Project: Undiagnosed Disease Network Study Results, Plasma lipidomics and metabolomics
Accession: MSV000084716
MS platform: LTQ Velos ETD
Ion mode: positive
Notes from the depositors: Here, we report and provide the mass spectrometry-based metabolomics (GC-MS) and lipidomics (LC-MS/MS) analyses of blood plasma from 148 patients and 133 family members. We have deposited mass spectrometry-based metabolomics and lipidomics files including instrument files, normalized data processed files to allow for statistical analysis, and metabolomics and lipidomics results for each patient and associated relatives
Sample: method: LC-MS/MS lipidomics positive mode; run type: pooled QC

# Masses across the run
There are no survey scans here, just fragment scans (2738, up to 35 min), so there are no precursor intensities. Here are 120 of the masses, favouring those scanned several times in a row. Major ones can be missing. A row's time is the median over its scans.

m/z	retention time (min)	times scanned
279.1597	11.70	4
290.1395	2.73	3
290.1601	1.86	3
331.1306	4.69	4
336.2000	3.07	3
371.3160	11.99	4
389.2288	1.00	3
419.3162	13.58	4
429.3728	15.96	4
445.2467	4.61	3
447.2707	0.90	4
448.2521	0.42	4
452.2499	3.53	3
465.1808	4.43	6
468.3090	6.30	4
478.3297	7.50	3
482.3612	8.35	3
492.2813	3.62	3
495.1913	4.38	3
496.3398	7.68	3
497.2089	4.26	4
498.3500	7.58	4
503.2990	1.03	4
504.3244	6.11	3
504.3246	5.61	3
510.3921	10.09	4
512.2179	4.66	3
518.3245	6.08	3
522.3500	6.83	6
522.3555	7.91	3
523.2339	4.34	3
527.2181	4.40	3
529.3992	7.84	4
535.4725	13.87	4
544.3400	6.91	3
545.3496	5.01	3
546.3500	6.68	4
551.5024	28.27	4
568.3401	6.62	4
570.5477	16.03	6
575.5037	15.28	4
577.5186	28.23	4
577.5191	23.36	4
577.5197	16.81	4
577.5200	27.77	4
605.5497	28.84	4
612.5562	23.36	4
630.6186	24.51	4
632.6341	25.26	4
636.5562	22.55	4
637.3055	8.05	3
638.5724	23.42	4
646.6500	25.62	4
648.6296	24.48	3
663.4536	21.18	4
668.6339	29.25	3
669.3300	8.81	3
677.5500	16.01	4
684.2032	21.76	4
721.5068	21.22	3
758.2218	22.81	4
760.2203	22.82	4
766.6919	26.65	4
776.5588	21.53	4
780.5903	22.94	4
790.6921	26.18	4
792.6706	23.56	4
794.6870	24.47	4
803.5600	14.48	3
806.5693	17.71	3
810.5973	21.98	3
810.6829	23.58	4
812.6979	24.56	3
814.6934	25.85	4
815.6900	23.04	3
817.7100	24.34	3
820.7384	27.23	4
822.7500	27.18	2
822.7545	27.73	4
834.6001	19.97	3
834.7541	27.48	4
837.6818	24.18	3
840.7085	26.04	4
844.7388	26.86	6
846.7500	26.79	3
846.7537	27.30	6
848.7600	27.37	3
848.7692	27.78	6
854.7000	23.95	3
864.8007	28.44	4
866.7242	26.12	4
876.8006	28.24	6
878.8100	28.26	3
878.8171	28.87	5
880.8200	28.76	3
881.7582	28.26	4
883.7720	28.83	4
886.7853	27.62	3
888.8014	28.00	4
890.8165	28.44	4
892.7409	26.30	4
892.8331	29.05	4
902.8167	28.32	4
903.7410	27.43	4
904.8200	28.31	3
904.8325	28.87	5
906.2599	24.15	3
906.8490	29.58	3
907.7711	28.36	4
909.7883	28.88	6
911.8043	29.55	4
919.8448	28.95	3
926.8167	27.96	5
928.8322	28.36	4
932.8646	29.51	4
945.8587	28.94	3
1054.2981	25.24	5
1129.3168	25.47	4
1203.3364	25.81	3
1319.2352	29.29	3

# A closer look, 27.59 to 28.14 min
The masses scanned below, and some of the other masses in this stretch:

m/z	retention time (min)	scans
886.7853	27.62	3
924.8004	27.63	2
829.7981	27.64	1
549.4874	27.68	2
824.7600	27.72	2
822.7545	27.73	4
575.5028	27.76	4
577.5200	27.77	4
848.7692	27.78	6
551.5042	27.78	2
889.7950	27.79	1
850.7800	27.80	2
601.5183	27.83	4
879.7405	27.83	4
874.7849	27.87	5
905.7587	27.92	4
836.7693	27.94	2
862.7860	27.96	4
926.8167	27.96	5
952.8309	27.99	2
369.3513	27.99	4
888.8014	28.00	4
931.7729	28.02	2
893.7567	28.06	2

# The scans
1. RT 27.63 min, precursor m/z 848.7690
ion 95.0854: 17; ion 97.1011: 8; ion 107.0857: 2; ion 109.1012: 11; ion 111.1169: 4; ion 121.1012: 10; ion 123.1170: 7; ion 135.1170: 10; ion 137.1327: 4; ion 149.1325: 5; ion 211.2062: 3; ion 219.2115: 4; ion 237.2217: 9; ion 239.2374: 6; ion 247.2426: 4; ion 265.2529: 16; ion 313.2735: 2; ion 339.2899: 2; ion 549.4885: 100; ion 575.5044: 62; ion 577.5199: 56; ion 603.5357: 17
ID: Fragments: 575.5044 C37H67O4+, 549.4885 C35H65O4+. [M+NH4]+ of TG 50:2, C53H98O6 (rule-based lipid annotation). Only the total of carbons and double bonds is known.

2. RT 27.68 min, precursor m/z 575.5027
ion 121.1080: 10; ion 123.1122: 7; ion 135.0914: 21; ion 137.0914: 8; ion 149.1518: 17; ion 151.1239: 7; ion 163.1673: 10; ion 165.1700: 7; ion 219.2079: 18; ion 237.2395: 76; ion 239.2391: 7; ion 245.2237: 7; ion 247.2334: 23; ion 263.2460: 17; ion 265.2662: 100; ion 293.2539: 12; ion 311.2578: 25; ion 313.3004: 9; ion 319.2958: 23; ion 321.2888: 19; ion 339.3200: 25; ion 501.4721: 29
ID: Best ion formula, uncertain: C37H67O4+. This scan alone may not settle the call. Some main peaks are unassigned, so the spectrum may be mixed.

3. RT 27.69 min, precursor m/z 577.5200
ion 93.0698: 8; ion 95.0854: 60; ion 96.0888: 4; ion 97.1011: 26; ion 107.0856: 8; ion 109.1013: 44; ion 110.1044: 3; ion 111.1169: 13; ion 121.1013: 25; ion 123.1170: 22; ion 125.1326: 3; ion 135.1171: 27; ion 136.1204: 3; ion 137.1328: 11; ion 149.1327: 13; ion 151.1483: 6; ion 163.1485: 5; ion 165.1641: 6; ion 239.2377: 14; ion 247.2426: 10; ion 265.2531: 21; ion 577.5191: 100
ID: Peaks explained: 135.1171 C10H15+, 123.1170 C9H15+, 121.1013 C9H13+, 109.1013 C8H13+, 97.1011 C7H13+, 95.0854 C7H11+. The ion is C37H69O4+. Confidence 1.00. Likely class: Glycerolipids.

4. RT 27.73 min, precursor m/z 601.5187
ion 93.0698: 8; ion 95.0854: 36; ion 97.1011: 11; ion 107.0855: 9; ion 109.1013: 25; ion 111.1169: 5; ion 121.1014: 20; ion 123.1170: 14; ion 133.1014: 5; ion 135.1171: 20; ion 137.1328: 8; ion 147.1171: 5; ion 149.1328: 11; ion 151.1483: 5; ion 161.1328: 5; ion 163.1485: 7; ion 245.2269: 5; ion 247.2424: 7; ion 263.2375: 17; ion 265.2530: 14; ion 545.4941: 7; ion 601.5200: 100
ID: Best ion formula, uncertain: C39H69O4+. Confidence 0.85.

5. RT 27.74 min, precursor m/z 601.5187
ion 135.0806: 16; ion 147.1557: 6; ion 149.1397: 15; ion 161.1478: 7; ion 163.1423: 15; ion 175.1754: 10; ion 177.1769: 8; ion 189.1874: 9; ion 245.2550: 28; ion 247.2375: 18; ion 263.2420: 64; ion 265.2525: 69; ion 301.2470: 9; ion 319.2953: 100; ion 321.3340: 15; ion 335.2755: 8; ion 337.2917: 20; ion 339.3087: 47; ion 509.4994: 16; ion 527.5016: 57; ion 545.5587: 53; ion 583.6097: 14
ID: Peaks explained: 265.2525 C18H33O+, 135.0806 C9H11O+. Best ion formula, uncertain: C39H69O4+. Some main peaks are unassigned, so the spectrum may be mixed.

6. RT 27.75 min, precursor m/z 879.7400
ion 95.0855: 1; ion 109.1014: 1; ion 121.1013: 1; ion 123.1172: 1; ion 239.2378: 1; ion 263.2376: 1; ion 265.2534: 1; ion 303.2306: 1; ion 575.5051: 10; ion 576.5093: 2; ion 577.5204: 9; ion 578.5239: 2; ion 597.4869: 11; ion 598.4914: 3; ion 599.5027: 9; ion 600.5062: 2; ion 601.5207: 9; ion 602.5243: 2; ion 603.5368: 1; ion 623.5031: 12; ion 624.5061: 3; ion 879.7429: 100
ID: Fragments: 623.5031 C39H68NaO4+, 575.5051 C37H67O4+. C55H100NaO6+; most likely C55H100O6 as [M+Na]+. No structure assigned. Confidence 0.99. Likely class: Glycerolipids.

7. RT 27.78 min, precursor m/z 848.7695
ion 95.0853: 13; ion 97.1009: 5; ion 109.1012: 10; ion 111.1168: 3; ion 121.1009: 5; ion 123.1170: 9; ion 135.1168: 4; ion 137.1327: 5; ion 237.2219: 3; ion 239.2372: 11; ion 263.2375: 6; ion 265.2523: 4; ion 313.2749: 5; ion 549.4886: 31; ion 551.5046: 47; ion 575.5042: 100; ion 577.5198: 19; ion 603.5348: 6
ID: Fragments: 575.5042 C37H67O4+, 551.5046 C35H67O4+, 549.4886 C35H65O4+. [M+NH4]+ of TG 50:2, C53H98O6 (rule-based lipid annotation). Only the total of carbons and double bonds is known.

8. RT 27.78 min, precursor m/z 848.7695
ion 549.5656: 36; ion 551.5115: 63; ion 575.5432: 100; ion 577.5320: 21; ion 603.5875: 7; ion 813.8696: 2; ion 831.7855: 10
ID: Best ion formula, uncertain: C53H102NO6+. This scan alone may not settle the call.

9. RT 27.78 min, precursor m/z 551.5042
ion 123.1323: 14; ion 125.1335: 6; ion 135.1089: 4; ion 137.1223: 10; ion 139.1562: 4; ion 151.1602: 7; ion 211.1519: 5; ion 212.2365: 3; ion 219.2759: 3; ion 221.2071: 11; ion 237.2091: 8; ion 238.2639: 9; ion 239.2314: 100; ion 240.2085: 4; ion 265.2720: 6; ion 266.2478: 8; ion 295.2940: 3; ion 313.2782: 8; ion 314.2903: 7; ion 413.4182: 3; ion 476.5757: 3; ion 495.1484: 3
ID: The ion is C35H67O4+. This scan alone may not settle the call.

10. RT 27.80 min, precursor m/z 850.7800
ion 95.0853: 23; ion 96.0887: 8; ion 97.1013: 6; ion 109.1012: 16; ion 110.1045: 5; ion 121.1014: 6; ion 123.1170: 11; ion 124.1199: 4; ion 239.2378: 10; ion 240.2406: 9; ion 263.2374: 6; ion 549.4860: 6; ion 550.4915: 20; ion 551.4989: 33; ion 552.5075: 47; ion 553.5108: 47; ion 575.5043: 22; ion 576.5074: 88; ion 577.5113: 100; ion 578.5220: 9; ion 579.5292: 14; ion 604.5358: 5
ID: Best ion formula, uncertain: C53H102NO6+. The selected precursor is its M+2 isotope peak.

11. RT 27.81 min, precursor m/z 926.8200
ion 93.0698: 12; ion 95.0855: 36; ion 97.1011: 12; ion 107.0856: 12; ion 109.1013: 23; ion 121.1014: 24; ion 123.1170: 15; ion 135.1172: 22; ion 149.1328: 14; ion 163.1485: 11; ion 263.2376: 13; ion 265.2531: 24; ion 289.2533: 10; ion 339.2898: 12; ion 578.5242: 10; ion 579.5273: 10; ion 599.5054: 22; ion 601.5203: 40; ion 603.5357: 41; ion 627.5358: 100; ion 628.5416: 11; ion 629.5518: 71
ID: Fragments: 629.5518 C41H73O4+, 627.5358 C41H71O4+, 603.5357 C39H71O4+. triacylglycerol; TG 56:5; C59H104O6; [M+NH4]+. Only the total of carbons and double bonds is known.

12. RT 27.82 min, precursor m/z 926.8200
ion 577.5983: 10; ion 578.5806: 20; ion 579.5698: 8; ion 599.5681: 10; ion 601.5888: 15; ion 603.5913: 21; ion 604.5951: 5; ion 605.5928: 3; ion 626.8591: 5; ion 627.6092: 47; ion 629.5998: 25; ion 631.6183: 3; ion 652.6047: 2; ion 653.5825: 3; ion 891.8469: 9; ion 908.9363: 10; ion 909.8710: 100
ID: The ion is C59H108NO6+. This scan alone may not settle the call.

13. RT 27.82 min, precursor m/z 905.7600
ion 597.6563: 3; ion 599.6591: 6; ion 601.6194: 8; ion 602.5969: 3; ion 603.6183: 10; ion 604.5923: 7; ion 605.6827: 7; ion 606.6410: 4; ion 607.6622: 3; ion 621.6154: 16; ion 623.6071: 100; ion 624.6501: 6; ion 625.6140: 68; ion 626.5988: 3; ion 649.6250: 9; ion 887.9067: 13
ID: Best ion formula, uncertain: C59H101O6+. This scan alone may not settle the call.

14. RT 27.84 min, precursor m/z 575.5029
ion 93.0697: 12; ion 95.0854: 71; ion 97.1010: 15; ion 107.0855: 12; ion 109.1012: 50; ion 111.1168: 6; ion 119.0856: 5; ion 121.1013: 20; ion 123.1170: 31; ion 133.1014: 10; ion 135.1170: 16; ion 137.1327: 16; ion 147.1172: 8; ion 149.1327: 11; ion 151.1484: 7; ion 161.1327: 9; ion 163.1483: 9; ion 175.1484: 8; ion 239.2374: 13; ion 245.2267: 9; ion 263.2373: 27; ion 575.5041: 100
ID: Peaks explained: 123.1170 C9H15+, 109.1012 C8H13+, 95.0854 C7H11+. The ion is C37H67O4+. Confidence 0.99. Likely class: Glycerolipids.

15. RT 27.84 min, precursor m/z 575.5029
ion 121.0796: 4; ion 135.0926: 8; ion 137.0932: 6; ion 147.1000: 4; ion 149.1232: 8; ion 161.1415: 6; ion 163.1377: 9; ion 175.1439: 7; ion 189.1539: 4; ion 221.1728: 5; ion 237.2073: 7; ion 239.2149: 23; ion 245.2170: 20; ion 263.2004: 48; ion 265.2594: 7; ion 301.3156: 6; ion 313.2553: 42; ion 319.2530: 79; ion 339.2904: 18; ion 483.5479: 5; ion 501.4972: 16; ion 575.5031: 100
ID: The ion is C37H67O4+. This scan alone may not settle the call.

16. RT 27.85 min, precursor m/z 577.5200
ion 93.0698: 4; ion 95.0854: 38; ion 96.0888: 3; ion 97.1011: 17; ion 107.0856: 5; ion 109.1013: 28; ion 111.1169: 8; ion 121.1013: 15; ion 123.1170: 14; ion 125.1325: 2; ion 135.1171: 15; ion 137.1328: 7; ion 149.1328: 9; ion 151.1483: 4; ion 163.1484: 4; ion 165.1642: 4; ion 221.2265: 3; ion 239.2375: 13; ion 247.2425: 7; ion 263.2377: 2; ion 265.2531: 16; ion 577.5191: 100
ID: Assigned product ions: 109.1013 C8H13+, 95.0854 C7H11+. The ion is C37H69O4+. Confidence 1.00. Likely class: Glycerolipids.

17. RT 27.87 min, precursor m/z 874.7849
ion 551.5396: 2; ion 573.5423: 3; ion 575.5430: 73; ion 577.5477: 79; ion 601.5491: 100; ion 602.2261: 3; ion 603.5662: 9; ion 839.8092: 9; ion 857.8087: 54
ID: Comes out with scan 6, and together they fit one molecule, C55H100O6, as [M+Na]+ there and [M+NH4]+ here. That would make the ion C55H104NO6+.

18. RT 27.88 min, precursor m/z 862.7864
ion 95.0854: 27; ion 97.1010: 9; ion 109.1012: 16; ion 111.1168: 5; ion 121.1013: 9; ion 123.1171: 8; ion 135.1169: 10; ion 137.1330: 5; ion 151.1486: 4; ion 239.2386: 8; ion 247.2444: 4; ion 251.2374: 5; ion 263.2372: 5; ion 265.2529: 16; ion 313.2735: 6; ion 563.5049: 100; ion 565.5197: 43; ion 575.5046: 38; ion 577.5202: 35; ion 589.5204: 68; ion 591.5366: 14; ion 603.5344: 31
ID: Peaks explained: 589.5204 C38H69O4+, 575.5046 C37H67O4+, 565.5197 C36H69O4+, 563.5049 C36H67O4+. triacylglycerol; TG 51:2; C54H100O6; [M+NH4]+.

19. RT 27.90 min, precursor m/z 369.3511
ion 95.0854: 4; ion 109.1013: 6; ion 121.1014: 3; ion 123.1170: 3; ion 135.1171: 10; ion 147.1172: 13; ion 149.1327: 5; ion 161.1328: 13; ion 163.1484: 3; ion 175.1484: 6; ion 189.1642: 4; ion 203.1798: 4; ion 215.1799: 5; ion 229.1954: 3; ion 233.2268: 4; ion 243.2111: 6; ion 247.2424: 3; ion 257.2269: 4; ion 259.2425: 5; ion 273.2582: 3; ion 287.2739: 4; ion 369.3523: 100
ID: Assigned ions: 161.1328 C12H17+, 147.1172 C11H15+. The ion is C27H45+. Confidence 1.00. Likely class: Steroids and steroid derivatives.

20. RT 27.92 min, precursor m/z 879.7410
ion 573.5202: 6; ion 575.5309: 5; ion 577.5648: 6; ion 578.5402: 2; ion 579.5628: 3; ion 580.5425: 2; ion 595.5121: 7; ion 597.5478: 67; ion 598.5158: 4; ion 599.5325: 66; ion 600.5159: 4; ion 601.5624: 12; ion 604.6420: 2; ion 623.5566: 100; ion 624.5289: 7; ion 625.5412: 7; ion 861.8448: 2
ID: C55H100NaO6+; most likely C55H100O6 as [M+Na]+. No structure assigned. Confidence 0.92. Likely class: Glycerolipids. This scan alone may not settle the call.

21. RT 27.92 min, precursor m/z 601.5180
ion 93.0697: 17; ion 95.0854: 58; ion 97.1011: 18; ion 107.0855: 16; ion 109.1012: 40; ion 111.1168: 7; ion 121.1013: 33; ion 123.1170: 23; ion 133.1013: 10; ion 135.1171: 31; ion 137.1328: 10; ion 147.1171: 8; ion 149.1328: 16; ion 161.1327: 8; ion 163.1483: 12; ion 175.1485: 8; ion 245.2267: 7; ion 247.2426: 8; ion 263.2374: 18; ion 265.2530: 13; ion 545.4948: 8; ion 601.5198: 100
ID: Fragments: 121.1013 C9H13+, 109.1012 C8H13+, 95.0854 C7H11+. C39H69O4+; most likely C39H70O5 as [M+H-H2O]+. No structure assigned. Confidence 0.85.

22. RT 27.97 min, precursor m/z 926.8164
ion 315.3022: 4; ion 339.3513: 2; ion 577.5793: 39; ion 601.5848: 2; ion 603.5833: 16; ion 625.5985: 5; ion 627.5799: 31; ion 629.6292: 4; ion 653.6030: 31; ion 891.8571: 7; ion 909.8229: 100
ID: The ion is C59H108NO6+. This scan alone may not settle the call.

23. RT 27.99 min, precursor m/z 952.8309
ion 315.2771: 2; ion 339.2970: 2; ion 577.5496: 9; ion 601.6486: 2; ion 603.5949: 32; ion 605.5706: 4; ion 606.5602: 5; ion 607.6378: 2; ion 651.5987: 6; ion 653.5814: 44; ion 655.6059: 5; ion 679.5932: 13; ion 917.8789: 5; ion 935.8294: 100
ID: The ion is C61H110NO6+. This scan alone may not settle the call. Confidence 0.93.

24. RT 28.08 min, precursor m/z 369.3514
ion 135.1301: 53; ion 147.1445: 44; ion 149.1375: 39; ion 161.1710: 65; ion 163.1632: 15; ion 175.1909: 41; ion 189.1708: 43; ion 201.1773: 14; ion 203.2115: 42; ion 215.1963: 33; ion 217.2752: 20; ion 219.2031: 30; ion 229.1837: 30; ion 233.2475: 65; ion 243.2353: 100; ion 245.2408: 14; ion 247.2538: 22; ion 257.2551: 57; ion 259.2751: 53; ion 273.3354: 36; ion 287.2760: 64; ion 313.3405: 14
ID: Best ion formula, uncertain: C27H45+. This scan alone may not settle the call. Some main peaks are unassigned, so the spectrum may be mixed.

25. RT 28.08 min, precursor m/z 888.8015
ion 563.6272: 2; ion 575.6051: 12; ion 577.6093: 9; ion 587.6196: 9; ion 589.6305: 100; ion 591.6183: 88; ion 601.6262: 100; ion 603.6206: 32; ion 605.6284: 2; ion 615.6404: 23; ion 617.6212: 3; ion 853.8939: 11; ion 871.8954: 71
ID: Best ion formula, uncertain: C56H106NO6+. This scan alone may not settle the call.

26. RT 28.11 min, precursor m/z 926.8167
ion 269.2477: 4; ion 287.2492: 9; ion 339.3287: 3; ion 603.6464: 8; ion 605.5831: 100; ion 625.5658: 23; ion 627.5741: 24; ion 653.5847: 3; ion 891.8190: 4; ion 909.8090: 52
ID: Best ion formula, uncertain: C59H108NO6+. This scan alone may not settle the call.

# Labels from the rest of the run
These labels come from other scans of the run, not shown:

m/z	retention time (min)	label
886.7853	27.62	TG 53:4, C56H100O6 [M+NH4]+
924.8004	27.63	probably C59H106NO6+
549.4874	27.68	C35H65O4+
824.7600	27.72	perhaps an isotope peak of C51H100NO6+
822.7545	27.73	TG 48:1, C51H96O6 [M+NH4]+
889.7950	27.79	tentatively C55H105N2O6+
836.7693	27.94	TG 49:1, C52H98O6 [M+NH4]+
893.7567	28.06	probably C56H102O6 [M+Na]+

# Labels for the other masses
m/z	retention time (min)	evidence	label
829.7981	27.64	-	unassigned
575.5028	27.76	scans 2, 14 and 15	tentatively C37H67O4+ (the spectrum may be mixed)
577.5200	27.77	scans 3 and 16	C37H69O4+
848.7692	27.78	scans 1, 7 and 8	TG 50:2, C53H98O6 [M+NH4]+
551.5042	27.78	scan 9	probably C35H67O4+
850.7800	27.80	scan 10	perhaps an isotope peak of C53H102NO6+
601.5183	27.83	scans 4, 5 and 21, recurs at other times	probably C39H70O5 [M+H-H2O]+ (perhaps background, or a peak's tail)
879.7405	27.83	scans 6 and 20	probably C55H100O6 [M+Na]+
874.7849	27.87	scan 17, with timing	probably [M+NH4]+ of the molecule that gives 879.7405 (C55H100O6)
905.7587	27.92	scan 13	tentatively C59H101O6+
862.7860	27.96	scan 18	TG 51:2, C54H100O6 [M+NH4]+
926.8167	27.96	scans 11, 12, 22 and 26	TG 56:5, C59H104O6 [M+NH4]+
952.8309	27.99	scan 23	probably C61H110NO6+
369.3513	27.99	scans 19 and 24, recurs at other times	C27H45+ (perhaps background, or a peak's tail)
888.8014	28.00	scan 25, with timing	probably [M+NH4]+ of the molecule that gives 893.7567 (C56H102O6)
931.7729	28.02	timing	probably [M+Na]+ of the molecule that gives 926.8167 (TG 56:5)

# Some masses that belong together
- At 27.83 min, 2 masses probably come from one molecule, C55H100O6: 879.7405 [M+Na]+ and 874.7849 [M+NH4]+.
- At 27.96 min, 2 masses probably come from one molecule, TG 56:5 (C59H104O6): 926.8167 [M+NH4]+ and 931.7729 [M+Na]+.
- At 28.06 min, 2 masses probably come from one molecule, C56H102O6: 893.7567 [M+Na]+ and 888.8014 [M+NH4]+.